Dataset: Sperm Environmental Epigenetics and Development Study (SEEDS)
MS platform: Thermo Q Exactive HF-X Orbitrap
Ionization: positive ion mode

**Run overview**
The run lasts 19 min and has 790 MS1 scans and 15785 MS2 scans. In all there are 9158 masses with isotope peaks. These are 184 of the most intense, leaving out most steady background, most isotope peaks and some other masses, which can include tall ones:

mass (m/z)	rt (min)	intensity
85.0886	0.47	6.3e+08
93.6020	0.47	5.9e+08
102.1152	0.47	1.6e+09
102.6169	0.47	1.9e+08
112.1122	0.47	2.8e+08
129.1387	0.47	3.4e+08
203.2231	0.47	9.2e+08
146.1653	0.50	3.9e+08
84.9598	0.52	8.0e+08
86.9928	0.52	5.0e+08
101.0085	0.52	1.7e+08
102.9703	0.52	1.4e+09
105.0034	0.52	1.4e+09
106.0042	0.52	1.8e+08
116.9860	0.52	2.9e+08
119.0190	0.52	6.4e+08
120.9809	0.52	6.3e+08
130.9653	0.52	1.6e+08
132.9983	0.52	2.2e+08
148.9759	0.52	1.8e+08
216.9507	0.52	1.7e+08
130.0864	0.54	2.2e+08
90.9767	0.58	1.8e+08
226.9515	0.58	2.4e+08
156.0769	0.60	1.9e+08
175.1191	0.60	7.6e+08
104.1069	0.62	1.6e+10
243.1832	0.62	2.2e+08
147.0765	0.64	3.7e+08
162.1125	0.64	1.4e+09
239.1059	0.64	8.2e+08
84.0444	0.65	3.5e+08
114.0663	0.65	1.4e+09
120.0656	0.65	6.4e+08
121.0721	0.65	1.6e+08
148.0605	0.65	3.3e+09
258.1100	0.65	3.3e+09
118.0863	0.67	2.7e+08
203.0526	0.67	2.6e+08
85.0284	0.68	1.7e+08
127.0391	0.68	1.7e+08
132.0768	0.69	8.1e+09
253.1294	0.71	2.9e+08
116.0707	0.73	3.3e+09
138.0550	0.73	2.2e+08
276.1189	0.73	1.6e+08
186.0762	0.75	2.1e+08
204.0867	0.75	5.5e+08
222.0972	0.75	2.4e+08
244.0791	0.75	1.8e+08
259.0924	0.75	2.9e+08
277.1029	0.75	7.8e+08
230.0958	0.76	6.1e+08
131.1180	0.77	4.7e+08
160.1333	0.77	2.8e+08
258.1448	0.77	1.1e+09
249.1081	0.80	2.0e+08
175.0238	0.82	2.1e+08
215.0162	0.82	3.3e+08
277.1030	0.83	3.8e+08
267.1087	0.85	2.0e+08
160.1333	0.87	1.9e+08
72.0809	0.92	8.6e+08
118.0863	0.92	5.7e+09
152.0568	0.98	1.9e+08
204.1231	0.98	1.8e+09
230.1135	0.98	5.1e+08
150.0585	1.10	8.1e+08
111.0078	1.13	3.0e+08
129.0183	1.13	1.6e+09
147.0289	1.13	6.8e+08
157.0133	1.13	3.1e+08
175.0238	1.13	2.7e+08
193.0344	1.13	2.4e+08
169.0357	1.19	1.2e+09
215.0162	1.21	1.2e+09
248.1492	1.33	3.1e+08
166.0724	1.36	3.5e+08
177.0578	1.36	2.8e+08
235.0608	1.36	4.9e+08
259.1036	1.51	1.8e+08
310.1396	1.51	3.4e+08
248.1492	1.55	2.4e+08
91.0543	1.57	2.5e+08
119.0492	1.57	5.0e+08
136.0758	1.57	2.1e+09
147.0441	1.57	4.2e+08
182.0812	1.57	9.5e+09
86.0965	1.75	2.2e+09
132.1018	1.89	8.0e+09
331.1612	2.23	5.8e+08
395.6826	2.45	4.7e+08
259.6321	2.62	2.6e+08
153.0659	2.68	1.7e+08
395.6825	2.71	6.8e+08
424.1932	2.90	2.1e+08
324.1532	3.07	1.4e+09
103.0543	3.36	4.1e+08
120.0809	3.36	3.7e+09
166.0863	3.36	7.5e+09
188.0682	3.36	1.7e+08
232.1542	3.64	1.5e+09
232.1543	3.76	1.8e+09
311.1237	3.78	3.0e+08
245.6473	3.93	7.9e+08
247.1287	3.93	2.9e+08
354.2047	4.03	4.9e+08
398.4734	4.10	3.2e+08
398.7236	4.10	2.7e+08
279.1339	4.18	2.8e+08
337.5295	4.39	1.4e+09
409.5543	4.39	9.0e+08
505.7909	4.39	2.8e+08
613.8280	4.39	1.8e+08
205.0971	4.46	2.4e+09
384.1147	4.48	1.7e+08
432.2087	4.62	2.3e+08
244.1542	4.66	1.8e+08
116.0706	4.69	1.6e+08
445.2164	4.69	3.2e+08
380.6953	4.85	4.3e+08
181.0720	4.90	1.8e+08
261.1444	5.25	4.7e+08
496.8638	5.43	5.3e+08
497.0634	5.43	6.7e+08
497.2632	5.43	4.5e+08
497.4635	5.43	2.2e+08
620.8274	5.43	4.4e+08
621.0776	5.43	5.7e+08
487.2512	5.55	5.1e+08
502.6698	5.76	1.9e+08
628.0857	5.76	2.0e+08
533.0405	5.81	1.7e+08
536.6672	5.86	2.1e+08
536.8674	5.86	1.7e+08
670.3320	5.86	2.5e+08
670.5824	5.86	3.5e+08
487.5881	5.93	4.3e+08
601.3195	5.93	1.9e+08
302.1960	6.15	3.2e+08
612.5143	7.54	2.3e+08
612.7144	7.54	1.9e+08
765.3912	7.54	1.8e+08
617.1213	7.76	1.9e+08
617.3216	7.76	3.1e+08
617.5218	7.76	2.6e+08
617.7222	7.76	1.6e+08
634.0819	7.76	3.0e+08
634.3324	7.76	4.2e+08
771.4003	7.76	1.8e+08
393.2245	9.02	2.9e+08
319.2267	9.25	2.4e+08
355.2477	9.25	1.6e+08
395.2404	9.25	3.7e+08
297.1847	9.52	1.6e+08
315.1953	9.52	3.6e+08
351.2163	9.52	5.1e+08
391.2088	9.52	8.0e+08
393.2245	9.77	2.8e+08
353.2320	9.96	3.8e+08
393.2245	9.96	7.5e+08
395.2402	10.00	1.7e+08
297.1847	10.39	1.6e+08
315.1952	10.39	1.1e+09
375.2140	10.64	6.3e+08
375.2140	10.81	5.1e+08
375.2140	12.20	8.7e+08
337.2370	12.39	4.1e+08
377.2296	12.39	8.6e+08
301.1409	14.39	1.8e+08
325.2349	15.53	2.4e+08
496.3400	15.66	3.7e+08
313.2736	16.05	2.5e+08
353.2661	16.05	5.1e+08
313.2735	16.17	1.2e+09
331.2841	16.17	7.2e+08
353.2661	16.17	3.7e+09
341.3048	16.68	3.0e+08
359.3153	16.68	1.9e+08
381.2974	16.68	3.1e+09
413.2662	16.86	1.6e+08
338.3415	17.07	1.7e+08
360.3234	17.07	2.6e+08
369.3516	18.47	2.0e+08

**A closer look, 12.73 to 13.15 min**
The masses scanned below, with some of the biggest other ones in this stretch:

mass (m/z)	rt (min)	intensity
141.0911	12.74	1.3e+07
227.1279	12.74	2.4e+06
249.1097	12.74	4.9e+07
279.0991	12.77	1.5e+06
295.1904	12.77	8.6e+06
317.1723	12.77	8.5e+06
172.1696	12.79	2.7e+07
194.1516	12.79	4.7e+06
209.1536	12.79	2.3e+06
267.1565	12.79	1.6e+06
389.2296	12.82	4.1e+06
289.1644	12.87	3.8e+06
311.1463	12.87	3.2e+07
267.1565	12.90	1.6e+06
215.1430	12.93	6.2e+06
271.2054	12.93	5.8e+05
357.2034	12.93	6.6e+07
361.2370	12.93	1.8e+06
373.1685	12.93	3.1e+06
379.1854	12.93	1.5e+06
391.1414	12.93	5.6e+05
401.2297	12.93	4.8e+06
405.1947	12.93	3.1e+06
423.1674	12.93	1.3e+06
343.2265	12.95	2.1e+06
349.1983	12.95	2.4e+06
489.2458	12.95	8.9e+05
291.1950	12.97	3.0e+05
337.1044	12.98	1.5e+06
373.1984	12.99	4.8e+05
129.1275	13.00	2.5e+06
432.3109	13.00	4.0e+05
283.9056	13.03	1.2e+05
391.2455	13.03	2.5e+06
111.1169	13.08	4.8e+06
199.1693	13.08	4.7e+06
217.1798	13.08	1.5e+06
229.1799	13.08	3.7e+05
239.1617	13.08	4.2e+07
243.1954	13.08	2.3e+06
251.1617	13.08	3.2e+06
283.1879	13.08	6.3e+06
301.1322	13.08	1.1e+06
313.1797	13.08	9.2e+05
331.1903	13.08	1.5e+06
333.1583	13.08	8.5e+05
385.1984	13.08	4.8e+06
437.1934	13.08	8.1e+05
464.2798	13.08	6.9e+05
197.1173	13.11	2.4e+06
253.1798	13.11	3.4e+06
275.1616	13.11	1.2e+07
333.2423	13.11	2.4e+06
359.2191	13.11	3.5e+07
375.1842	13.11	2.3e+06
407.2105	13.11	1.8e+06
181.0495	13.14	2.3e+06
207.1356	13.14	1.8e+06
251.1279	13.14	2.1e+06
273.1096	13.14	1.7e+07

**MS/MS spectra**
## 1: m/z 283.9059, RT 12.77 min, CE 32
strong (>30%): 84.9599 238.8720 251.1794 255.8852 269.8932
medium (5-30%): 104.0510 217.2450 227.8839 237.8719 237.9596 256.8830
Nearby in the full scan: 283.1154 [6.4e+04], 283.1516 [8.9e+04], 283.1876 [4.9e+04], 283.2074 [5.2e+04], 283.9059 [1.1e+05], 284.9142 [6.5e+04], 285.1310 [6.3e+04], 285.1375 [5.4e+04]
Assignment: Reads as inorganic or metal-containing ion. Estimated probability 0.80. The spectrum may be mixed.

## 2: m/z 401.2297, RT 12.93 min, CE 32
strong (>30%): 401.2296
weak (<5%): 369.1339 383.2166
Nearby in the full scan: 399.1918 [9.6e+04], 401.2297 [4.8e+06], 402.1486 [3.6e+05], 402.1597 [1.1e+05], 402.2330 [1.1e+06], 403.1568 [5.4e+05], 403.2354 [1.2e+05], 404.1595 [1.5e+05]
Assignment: Best ion formula, uncertain: C22H34NaO5+. This scan alone may not settle the call.

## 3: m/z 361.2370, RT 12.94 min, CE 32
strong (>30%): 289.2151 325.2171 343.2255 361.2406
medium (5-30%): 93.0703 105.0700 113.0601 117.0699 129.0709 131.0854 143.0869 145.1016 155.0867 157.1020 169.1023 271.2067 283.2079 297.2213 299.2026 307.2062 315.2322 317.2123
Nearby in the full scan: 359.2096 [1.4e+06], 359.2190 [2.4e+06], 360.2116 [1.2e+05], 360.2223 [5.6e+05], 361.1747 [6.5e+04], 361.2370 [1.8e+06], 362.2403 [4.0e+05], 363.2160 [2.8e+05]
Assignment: Mass differences fit 2 H2O to 325.2171, CH2O2 to 315.2322, 3 H2O to 307.2062, CH2O2 + H2O to 297.2213. Low-mass fragments fit 145.1016 C11H13+, 131.0854 C10H11+, 117.0699 C9H9+, 113.0601 C6H9O2+, 105.0700 C8H9+, 93.0703 C7H9+. Formula: undetermined. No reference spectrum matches.

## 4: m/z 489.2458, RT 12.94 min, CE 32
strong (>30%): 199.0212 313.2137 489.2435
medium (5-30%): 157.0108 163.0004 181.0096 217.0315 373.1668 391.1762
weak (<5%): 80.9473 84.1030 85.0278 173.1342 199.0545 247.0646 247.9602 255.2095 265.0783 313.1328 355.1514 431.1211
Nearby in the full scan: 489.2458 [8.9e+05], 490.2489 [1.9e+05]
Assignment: Likely Androsterone glucuronide, CC12CCC3C(CCC4CC(OC5OC(C(=O)O)C(O)C(O)C5O)CCC43C)C1CCC2=O or a close isomer (C25H38O8, [M+Na]+). Estimated probability 0.87. Likely class: Steroids and steroid derivatives.
Peak formulas, by exact mass: 489.2435: C25H38NaO8+ precursor | 391.1762: C21H27O7+ | 313.2137: C19H30NaO2+ (loss of C6H8O6) | 217.0315: C6H10NaO7+ | 199.0212: C6H8NaO6+ | 163.0004: C6H4NaO4+ | 157.0108: C4H6NaO5+

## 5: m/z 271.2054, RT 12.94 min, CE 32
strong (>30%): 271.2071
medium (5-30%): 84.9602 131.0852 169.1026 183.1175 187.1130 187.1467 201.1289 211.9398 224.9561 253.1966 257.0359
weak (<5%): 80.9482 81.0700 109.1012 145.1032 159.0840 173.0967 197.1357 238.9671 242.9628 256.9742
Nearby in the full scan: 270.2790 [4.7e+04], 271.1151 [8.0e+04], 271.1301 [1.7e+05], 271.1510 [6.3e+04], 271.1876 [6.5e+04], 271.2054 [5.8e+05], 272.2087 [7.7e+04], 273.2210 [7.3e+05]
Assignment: Ion formula C19H27O+; adduct and structure open. This scan alone may not settle the call.

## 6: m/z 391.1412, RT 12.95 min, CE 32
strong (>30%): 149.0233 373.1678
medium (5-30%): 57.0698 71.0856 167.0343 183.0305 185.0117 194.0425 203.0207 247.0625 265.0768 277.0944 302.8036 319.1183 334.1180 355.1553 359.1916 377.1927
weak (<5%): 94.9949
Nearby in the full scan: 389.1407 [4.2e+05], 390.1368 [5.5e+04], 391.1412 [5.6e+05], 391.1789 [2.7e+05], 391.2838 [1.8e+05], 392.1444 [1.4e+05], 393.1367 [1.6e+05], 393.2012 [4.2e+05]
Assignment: Low-mass fragments fit 71.0856 C5H11+, 57.0698 C4H9+. Formula: undetermined. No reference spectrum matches.

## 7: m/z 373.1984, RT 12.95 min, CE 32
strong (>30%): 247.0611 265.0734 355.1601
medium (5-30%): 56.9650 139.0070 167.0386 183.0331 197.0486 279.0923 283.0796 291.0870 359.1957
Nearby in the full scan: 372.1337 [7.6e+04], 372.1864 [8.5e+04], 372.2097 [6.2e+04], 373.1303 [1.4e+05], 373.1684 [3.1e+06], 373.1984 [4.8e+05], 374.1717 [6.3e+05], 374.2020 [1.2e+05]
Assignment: Best ion formula, uncertain: C20H30NaO5+. Another ion of the same compound would help confirm this. The spectrum may be mixed.

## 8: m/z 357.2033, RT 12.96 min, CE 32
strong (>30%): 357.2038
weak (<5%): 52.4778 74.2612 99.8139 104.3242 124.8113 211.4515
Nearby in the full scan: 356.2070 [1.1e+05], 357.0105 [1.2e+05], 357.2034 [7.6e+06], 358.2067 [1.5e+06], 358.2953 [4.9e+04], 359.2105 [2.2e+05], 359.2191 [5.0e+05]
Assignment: Best ion formula, uncertain: C20H30NaO4+. This scan alone may not settle the call.

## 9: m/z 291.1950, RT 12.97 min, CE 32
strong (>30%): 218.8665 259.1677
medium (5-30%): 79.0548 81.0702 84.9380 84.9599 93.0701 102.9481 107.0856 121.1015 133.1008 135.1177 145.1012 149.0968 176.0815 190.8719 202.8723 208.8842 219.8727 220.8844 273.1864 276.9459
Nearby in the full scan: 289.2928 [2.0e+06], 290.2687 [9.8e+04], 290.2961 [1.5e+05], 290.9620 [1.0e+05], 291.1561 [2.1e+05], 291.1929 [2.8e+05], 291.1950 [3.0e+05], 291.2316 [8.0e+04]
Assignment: Low-mass fragments fit 149.0968 C10H13O+, 145.1012 C11H13+, 133.1008 C10H13+, 121.1015 C9H13+, 107.0856 C8H11+, 93.0701 C7H9+, 81.0702 C6H9+, 79.0548 C6H7+. Formula: undetermined. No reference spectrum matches. The spectrum may be mixed.

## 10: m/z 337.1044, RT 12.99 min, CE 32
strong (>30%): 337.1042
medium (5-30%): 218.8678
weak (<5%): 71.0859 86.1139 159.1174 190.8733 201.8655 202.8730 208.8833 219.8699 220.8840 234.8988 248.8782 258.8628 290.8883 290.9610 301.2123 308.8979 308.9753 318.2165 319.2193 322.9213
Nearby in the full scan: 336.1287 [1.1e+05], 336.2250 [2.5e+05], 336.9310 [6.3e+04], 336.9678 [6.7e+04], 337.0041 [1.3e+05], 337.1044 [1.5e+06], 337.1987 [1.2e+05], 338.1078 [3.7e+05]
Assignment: Ion formula C18H18NaO5+; adduct and structure open. Another ion of the same compound would help confirm this.

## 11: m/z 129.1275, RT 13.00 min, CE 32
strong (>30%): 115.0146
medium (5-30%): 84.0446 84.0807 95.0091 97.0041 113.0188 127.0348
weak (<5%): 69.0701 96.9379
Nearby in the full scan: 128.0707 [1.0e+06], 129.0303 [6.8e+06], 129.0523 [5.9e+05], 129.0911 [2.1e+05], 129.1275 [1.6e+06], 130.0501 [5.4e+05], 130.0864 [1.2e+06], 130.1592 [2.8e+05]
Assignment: Likely formula C8H16O ([M+H]+, ion C8H17O+). Much of the strong signal is not assigned to this ion. The spectrum may be mixed.

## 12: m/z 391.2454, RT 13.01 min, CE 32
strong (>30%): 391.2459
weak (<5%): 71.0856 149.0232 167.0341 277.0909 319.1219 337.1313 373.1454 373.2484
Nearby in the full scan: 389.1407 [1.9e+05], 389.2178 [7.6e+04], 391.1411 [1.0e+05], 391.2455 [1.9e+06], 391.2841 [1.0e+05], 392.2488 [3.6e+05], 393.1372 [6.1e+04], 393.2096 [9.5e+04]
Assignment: Ion formula C21H36NaO5+; adduct and structure open. This scan alone may not settle the call.

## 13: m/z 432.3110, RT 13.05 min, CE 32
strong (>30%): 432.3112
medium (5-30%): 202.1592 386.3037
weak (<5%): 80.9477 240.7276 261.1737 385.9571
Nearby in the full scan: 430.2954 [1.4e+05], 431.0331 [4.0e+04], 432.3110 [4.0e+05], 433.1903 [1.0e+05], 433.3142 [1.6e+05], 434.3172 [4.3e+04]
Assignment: Ion formula C26H42NO4+; adduct and structure open. This scan alone may not settle the call.

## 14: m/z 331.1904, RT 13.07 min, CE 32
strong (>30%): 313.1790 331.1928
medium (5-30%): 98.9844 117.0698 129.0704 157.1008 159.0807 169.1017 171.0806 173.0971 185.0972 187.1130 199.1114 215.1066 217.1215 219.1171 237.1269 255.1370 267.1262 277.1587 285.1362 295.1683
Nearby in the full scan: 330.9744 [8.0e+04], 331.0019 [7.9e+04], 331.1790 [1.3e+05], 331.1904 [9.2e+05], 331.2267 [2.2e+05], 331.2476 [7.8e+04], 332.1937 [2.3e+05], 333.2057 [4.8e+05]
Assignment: Mass differences fit H2O to 313.1790, 2 H2O to 295.1683. Tentative formulas, best first: C20H27O4+, score 0.94. If right, neutral C20H26O4, [M+H]+. Under C20H27O4+: fragment formulas: 313.1790 C20H25O3+, 277.1587 C20H21O+, 237.1269 C17H17O+, 219.1171 C17H15+, 215.1066 C14H15O2+, 199.1114 C14H15O+, 185.0972 C13H13O+, 173.0971 C12H13O+, 171.0806 C12H11O+, 169.1017 C13H13+, 159.0807 C11H11O+, 157.1008 C12H13+, 129.0704 C10H9+, 117.0698 C9H9+. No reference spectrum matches.

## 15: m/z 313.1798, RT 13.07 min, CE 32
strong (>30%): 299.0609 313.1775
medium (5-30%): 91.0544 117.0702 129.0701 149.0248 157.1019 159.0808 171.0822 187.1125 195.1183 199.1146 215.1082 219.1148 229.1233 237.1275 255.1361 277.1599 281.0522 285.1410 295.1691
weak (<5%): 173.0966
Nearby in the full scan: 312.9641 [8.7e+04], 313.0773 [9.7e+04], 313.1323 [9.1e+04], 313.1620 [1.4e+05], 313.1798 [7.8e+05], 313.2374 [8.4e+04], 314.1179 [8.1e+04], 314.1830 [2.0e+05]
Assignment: Mass differences fit H2O to 295.1691, 2 H2O to 277.1599. Low-mass fragments fit 157.1019 C12H13+, 129.0701 C10H9+, 117.0702 C9H9+, 91.0544 C7H7+. Often a marker: 91.0544 (benzyl or tropylium); isomers are possible. Formula: undetermined. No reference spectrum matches.

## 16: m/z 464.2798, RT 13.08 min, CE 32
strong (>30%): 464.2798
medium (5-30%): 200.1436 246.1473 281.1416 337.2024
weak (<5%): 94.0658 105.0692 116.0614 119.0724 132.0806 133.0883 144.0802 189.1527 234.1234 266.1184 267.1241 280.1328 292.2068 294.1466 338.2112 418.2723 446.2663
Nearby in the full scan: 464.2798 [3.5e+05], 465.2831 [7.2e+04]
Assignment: Likely formula C29H37NO4 ([M+H]+, ion C29H38NO4+). Estimated probability 0.89.
Peak formulas, by exact mass: 464.2798: C29H38NO4+ precursor | 338.2112: C22H28NO2+ (loss of C7H10O2) | 292.2068: C21H26N+ (loss of C8H12O4) | 281.1416: C18H19NO2+• | 280.1328: C18H18NO2+ (loss of C11H20O2) | 266.1184: C17H16NO2+ (loss of C12H22O2) | 200.1436: C14H18N+ | 144.0802: C10H10N+ | 132.0806: C9H10N+ | 105.0692: C8H9+ | 94.0658: C6H8N+

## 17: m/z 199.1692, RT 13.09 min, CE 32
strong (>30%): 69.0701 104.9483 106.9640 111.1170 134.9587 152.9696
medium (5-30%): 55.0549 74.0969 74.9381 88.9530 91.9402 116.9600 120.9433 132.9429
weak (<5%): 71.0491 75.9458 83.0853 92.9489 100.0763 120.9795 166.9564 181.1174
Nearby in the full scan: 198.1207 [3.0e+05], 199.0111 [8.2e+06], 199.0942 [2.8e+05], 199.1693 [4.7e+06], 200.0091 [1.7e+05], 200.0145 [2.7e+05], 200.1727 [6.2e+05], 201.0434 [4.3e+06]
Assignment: Ion formula C12H23O2+; adduct and structure open. Much of the strong signal is not assigned to this ion. The spectrum may be mixed.

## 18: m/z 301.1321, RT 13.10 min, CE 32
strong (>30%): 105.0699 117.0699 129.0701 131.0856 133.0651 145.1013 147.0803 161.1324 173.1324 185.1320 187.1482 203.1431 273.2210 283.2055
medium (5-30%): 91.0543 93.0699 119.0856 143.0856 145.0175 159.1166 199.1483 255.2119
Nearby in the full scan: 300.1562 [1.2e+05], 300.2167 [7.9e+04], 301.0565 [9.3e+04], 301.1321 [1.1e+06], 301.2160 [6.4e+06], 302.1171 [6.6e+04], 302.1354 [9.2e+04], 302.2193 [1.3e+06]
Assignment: Low-mass fragments fit 161.1324 C12H17+, 159.1166 C12H15+, 145.1013 C11H13+, 143.0856 C11H11+, 131.0856 C10H11+, 129.0701 C10H9+, 119.0856 C9H11+, 117.0699 C9H9+, 105.0699 C8H9+, 93.0699 C7H9+, 91.0543 C7H7+. Often a marker: 91.0543 (benzyl or tropylium); isomers are possible. Formula: undetermined. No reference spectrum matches. The spectrum may be mixed.

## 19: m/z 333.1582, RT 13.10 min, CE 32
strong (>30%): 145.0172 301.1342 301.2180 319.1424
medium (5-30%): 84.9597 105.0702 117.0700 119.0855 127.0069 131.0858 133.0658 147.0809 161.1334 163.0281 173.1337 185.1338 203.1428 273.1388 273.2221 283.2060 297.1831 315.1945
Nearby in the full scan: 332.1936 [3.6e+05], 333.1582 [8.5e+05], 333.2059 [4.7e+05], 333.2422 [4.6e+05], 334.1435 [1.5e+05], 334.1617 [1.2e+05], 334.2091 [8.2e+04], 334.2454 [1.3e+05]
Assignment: Low-mass fragments fit 131.0858 C10H11+, 119.0855 C9H11+, 117.0700 C9H9+, 105.0702 C8H9+. Formula: undetermined. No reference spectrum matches. The spectrum may be mixed.

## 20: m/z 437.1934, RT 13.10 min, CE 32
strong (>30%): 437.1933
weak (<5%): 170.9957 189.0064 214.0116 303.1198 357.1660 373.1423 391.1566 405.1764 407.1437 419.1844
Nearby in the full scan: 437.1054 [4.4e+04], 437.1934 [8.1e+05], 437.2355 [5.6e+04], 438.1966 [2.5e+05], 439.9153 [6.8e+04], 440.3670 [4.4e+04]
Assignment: Best ion formula, uncertain: C24H30NaO6+. Another ion of the same compound would help confirm this.

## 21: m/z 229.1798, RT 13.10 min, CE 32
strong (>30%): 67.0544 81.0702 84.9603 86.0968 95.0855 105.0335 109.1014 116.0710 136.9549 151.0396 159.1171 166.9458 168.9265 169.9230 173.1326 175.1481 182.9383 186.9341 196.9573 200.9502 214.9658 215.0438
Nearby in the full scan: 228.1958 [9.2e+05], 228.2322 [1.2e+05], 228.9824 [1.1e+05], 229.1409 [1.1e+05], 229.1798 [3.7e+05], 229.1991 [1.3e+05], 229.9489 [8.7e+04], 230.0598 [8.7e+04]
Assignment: Mass differences fit 3 H2O to 175.1481. Low-mass fragments fit 109.1014 C8H13+, 95.0855 C7H11+, 81.0702 C6H9+, 67.0544 C5H7+. Formula: undetermined. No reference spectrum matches. The spectrum may be mixed.

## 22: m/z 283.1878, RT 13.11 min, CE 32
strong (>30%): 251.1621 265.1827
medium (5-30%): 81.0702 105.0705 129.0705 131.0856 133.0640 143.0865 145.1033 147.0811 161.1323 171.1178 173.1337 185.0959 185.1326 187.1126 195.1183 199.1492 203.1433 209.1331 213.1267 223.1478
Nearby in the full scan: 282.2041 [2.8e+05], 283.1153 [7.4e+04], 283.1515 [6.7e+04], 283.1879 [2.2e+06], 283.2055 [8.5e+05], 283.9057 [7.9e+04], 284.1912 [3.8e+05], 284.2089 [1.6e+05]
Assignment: Best ion formula, uncertain: C14H28NaO4+. This scan alone may not settle the call.

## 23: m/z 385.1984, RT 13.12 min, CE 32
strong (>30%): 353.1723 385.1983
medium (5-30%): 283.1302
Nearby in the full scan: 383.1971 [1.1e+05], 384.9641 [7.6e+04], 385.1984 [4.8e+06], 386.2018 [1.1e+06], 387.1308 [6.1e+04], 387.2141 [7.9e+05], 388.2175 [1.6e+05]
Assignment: Best ion formula, uncertain: C21H30NaO5+. Estimated probability 0.76.
Peak formulas, by exact mass: 385.1983: C21H30NaO5+ precursor | 353.1723: C20H26NaO4+ (loss of CH4O) | 283.1302: C16H20NaO3+ (loss of C5H10O2)
Chance of each structure for C21H30O5 [M+Na]+: Eurotiumide G, CCCCCC1OC(OC)c2c3c(cc(O)c2C1OC)C=CC(C)(C)O3: 15% | other: 85%

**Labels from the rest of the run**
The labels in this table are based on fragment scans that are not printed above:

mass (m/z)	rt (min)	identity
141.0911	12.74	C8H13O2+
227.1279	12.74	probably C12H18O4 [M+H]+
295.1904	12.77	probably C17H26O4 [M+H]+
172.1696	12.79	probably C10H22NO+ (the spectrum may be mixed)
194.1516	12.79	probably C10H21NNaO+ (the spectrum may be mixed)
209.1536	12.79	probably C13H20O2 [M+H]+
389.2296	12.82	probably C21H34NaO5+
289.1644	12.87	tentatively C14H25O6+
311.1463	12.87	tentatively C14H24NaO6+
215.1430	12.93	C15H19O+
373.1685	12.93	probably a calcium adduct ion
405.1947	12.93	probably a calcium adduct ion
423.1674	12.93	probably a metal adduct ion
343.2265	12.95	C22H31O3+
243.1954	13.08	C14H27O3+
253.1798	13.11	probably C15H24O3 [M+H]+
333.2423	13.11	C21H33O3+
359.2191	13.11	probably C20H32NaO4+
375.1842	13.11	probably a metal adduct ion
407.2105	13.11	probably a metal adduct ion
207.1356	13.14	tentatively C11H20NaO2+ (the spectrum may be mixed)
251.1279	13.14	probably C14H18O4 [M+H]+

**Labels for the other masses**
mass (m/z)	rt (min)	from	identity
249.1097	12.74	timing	probably [M+Na]+ of the molecule that gives 227.1279 (C12H18O4)
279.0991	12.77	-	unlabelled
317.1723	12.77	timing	probably [M+Na]+ of the molecule that gives 295.1904 (C17H26O4)
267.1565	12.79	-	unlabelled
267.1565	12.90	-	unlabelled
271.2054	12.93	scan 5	probably C19H27O+
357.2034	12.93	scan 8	tentatively C20H30NaO4+
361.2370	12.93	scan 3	unlabelled
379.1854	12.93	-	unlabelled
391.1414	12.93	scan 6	unlabelled
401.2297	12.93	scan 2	tentatively C22H34NaO5+
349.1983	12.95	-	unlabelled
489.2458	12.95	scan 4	likely Androsterone glucuronide or an isomer, C25H38O8 [M+Na]+
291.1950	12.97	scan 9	unlabelled
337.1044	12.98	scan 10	probably C18H18NaO5+
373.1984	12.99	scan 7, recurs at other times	tentatively C20H30NaO5+ (the spectrum may be mixed) (perhaps background, or a peak's tail)
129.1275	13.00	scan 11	probably C8H16O [M+H]+ (the spectrum may be mixed)
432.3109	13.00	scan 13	probably C26H42NO4+
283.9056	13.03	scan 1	probably an inorganic or metal-containing ion
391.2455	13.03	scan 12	probably C21H36NaO5+
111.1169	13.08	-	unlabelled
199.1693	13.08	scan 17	probably C12H23O2+ (the spectrum may be mixed)
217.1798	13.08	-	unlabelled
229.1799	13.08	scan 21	unlabelled
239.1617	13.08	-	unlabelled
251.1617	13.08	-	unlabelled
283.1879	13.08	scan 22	tentatively C14H28NaO4+
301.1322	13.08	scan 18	unlabelled
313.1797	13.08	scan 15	unlabelled
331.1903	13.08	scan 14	unlabelled
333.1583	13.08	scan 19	unlabelled
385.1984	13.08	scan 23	tentatively C21H30NaO5+
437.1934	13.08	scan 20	tentatively C24H30NaO6+
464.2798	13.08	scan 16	probably C29H37NO4 [M+H]+
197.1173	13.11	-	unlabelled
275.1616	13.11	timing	probably [M+Na]+ of the molecule that gives 253.1798 (C15H24O3)
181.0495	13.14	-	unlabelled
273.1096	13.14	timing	probably [M+Na]+ of the molecule that gives 251.1279 (C14H18O4)

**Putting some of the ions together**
- At 12.74 min, 2 masses probably come from one molecule, C12H18O4: 227.1279 [M+H]+ and 249.1097 [M+Na]+.
- At 12.77 min, 2 masses probably come from one molecule, C17H26O4: 295.1904 [M+H]+ and 317.1723 [M+Na]+.
- At 13.11 min, 2 masses probably come from one molecule, C15H24O3: 253.1798 [M+H]+ and 275.1616 [M+Na]+.
- At 13.14 min, 2 masses probably come from one molecule, C14H18O4: 251.1279 [M+H]+ and 273.1096 [M+Na]+.